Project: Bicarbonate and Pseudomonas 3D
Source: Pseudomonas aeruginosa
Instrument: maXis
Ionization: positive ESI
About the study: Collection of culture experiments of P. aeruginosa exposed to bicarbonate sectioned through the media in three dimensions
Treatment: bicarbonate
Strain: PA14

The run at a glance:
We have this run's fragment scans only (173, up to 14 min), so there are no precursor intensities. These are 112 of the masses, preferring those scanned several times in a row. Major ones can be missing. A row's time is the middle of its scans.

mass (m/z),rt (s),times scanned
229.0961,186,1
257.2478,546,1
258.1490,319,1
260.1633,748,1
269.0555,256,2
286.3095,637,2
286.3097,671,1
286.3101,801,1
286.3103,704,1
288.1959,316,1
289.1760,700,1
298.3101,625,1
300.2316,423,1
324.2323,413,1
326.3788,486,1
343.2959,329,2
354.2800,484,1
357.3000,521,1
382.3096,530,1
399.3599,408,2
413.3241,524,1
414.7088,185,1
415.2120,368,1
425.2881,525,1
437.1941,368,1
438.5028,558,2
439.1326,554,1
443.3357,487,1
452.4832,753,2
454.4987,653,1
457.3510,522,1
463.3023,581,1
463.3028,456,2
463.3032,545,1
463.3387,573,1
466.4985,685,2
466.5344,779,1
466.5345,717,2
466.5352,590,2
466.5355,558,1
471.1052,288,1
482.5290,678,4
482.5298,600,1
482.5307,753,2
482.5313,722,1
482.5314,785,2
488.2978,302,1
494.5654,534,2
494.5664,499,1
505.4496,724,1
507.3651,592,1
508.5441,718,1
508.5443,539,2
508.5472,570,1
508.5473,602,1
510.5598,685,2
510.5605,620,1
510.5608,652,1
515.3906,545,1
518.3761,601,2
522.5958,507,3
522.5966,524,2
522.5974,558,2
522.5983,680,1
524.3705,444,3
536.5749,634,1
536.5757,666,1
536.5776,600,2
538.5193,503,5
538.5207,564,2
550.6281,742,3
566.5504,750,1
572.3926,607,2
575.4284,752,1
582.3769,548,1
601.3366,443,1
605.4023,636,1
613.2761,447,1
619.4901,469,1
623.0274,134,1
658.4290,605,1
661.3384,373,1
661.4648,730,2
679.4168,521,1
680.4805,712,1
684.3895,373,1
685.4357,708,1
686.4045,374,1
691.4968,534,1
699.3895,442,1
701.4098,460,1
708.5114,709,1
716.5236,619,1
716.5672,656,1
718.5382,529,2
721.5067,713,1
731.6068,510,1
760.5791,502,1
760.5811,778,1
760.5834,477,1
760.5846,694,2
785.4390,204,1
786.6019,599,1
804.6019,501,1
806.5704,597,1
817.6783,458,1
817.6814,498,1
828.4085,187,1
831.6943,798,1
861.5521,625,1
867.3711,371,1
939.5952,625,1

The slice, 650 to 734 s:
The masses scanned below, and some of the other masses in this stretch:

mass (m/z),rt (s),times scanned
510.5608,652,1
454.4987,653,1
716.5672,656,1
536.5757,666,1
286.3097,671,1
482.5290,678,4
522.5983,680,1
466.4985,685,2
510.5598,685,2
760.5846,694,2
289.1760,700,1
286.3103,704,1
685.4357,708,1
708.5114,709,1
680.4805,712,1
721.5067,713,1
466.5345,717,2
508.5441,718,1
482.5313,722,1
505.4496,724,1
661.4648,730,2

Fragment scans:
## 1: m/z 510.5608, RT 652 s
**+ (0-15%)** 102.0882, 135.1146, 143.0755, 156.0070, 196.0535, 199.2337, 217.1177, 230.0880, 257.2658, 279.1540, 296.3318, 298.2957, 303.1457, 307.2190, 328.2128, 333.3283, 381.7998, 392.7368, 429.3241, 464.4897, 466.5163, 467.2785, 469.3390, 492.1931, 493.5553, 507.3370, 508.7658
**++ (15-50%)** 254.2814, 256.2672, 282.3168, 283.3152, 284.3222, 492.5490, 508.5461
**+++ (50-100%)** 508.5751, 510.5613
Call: Ion formula probably C34H72NO+.

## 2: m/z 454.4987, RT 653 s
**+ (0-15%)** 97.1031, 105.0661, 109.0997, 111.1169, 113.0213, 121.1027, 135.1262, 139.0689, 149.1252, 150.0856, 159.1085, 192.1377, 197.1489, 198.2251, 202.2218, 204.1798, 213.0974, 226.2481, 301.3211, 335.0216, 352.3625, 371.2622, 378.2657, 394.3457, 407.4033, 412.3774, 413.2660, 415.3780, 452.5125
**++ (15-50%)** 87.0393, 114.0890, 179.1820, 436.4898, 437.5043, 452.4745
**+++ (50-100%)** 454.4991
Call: Ion formula probably C30H64NO+. This scan alone may not settle the call. Some main peaks are unassigned, so the spectrum may be mixed.

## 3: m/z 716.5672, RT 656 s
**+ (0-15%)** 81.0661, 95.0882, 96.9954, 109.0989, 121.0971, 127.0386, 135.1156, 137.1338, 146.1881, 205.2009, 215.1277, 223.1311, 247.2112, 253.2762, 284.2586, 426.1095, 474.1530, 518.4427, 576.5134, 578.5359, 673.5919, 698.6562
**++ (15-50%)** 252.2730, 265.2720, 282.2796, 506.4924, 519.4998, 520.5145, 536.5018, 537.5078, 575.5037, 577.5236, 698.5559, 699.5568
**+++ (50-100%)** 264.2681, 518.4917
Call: Likely formula C40H77NO9 ([M+H]+, ion C40H78NO9+). Class: Sphingolipids.
Peaks:
m/z 127.0386 C6H7O3+
m/z 135.1156 C10H15+
m/z 215.1277 C11H19O4+
m/z 223.1311 C13H19O3+
m/z 264.2681 C18H34N+
m/z 282.2796 C18H36NO+
m/z 284.2586 C17H34NO2+
m/z 506.4924 C33H64NO2+
m/z 518.4427 C29H60NO6+
m/z 518.4917 C34H64NO2+
m/z 536.5018 C34H66NO3+
m/z 575.5037 C37H67O4+
m/z 698.5559 C40H76NO8+

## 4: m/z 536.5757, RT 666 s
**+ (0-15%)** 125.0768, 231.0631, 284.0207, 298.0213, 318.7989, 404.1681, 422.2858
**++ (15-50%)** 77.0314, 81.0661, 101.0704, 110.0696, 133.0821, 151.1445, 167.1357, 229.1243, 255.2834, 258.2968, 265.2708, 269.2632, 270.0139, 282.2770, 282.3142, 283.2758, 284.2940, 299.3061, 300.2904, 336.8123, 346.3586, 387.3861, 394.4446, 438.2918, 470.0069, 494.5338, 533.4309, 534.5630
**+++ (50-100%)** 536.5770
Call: Ion formula probably C36H74NO+. Some main peaks are unassigned, so the spectrum may be mixed.

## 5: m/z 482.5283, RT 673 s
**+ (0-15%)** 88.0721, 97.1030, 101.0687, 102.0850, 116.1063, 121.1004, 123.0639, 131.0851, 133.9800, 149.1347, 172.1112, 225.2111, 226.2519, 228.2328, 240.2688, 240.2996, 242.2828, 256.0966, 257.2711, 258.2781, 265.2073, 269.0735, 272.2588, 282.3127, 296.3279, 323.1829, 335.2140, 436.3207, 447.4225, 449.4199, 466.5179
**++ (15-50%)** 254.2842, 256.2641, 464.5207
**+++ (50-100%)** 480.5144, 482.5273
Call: Composition C32H68NO+; not identified further. This scan alone may not settle the call.

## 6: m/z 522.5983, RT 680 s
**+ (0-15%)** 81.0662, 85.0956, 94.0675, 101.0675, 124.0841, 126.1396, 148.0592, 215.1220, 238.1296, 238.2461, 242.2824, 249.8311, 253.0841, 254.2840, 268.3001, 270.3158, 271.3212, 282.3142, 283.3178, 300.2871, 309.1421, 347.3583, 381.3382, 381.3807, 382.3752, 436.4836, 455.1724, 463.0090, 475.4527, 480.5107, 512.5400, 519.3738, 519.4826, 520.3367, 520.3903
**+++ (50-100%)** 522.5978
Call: Ion formula probably C36H76N+.

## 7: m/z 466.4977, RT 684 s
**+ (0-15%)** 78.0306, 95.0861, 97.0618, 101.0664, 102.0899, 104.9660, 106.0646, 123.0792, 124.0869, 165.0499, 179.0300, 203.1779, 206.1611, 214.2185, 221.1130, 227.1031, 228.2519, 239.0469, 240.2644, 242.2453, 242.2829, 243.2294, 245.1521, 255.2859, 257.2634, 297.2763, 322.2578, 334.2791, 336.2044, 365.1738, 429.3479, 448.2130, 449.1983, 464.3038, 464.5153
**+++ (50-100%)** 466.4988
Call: Ion formula probably C31H64NO+. This scan alone may not settle the call.

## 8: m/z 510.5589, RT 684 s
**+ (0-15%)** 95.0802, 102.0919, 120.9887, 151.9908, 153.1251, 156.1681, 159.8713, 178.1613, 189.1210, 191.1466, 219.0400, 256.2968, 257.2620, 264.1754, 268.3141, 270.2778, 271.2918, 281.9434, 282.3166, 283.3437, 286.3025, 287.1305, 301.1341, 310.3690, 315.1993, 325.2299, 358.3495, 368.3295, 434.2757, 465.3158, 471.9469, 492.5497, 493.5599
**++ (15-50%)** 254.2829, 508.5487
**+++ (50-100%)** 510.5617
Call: Ion formula probably C34H72NO+. This scan alone may not settle the call.

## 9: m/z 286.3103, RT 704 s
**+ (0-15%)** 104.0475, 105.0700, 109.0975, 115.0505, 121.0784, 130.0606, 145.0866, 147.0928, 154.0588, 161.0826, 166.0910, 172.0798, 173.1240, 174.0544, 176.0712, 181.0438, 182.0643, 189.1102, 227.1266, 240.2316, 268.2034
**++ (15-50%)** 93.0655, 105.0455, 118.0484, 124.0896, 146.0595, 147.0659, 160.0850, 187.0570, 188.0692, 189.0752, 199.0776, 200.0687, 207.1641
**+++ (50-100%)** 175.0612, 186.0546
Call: Ion formula probably C18H40NO+. Some main peaks are unassigned, so the spectrum may be mixed.

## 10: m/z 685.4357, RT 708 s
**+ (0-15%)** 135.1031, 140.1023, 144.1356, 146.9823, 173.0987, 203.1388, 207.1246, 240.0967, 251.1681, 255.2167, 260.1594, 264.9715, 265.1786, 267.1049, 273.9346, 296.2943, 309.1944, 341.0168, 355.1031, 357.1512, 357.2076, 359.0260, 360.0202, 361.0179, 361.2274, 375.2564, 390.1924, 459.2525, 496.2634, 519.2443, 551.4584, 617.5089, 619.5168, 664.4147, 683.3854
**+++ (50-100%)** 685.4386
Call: Ion formula probably C42H63NaO4P+. Another ion of the same compound would help confirm this.

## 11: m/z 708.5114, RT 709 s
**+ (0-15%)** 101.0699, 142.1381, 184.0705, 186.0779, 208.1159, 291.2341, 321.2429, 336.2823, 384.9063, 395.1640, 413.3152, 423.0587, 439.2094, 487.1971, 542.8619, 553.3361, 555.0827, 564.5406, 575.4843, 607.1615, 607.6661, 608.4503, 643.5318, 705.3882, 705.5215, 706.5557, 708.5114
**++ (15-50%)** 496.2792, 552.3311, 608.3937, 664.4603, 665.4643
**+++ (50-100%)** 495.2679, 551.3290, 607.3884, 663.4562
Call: Neutral losses: C2H7N to 663.4562. Fragments with one fitting formula: 101.0699 C4H9N2O+.

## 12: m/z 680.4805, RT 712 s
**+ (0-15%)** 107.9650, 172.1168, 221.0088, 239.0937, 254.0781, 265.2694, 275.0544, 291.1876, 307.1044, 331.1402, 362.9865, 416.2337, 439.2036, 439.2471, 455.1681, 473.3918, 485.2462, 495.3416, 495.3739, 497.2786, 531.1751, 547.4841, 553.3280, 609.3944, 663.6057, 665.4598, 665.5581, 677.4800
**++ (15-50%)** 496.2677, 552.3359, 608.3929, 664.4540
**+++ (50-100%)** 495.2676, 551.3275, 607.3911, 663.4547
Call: [M+NH4]+ of C42H63O4P, probably Tris(2,4-di-tert-butylphenyl)phosphate, CC(C)(C)c1ccc(OP(=O)(Oc2ccc(C(C)(C)C)cc2C(C)(C)C)Oc2ccc(C(C)(C)C)cc2C(C)(C)C)c(C(C)(C)C)c1. Class: Organic phosphoric acids and derivatives.
Peaks:
m/z 416.2337 C24H35NO3P+
m/z 439.2036 C26H32O4P+
m/z 495.2676 C30H40O4P+
m/z 497.2786 C30H42O4P+
m/z 547.4841 C39H63O+
m/z 551.3275 C34H48O4P+
m/z 552.3359 C34H49O4P+•
m/z 553.3280 C33H48NO4P+•
m/z 607.3911 C38H56O4P+
m/z 663.4547 C42H64O4P+
Candidates for C42H63O4P [M+NH4]+, with the chance of each:
Tris(2,4-di-tert-butylphenyl)phosphate, CC(C)(C)c1ccc(OP(=O)(Oc2ccc(C(C)(C)C)cc2C(C)(C)C)Oc2ccc(C(C)(C)C)cc2C(C)(C)C)c(C(C)(C)C)c1: 83%
something else: 17%

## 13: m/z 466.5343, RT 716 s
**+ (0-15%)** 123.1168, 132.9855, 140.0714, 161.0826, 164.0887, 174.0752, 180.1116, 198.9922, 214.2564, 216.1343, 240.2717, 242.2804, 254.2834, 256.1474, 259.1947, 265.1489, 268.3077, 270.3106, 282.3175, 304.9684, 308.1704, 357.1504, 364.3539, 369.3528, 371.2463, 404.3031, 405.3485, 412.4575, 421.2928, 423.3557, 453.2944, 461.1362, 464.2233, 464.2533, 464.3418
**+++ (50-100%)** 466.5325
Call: Ion formula probably C32H68N+.

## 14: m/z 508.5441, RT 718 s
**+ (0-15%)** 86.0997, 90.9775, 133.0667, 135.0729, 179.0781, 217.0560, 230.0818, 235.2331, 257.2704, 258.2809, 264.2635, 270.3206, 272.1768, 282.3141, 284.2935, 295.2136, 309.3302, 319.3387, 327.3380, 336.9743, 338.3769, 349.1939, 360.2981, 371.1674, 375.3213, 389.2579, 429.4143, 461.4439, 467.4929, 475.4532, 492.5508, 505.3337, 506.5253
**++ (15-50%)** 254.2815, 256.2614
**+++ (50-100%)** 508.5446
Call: Ion formula probably C34H70NO+.

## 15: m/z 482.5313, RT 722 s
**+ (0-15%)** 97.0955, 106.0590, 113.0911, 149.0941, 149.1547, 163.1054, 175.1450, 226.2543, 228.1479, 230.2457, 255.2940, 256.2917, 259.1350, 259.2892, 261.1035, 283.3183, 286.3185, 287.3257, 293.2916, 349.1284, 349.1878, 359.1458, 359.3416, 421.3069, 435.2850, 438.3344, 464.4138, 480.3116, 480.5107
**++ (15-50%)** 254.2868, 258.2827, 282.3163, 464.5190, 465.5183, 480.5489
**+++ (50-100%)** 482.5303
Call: Composition C32H68NO+; not identified further. This scan alone may not settle the call.

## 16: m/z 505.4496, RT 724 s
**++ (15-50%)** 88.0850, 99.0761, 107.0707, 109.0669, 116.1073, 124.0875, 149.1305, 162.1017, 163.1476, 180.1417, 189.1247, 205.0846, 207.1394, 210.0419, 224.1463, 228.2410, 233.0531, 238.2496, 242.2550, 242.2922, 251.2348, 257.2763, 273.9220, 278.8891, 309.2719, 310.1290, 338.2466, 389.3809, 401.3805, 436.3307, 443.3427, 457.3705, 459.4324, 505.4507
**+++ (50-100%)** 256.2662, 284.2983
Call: Fragments with one fitting formula: 163.1476 C12H19+, 107.0707 C4H11O3+.

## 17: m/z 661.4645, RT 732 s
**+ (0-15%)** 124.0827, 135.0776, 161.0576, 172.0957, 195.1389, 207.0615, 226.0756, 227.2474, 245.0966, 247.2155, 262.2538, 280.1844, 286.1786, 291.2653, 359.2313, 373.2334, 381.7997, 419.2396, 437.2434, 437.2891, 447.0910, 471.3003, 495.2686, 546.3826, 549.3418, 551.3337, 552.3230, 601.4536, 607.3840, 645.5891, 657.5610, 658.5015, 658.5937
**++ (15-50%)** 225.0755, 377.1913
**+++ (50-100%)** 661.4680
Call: Ion formula probably C37H66NaO8+. Another ion of the same compound would help confirm this.

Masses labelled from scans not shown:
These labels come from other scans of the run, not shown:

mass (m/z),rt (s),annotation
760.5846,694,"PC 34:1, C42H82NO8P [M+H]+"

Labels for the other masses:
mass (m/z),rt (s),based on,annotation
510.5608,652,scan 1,tentatively C34H72NO+
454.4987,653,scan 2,tentatively C30H64NO+ (the spectrum may be mixed)
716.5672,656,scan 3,probably C40H77NO9 [M+H]+
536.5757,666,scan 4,tentatively C36H74NO+ (the spectrum may be mixed)
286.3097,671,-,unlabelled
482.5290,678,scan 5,probably C32H68NO+
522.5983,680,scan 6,tentatively C36H76N+
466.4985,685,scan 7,tentatively C31H64NO+
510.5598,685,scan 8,tentatively C34H72NO+
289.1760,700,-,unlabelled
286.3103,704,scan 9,tentatively C18H40NO+ (the spectrum may be mixed)
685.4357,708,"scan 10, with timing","probably [M+Na]+ of the molecule that gives 680.4805 (likely Tris(2,4-di-tert-butylphenyl)phosphate), usually a lab contaminant"
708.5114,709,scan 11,unlabelled
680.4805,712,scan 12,"likely Tris(2,4-di-tert-butylphenyl)phosphate, C42H63O4P [M+NH4]+, usually a lab contaminant"
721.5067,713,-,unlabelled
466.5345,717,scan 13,tentatively C32H68N+
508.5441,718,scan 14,tentatively C34H70NO+
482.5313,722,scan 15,probably C32H68NO+
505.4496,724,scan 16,unlabelled
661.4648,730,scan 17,tentatively C37H66NaO8+

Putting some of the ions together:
- At 712 s, 2 masses probably come from one molecule, likely Tris(2,4-di-tert-butylphenyl)phosphate (C42H63O4P), usually a lab contaminant: 680.4805 [M+NH4]+ and 685.4357 [M+Na]+.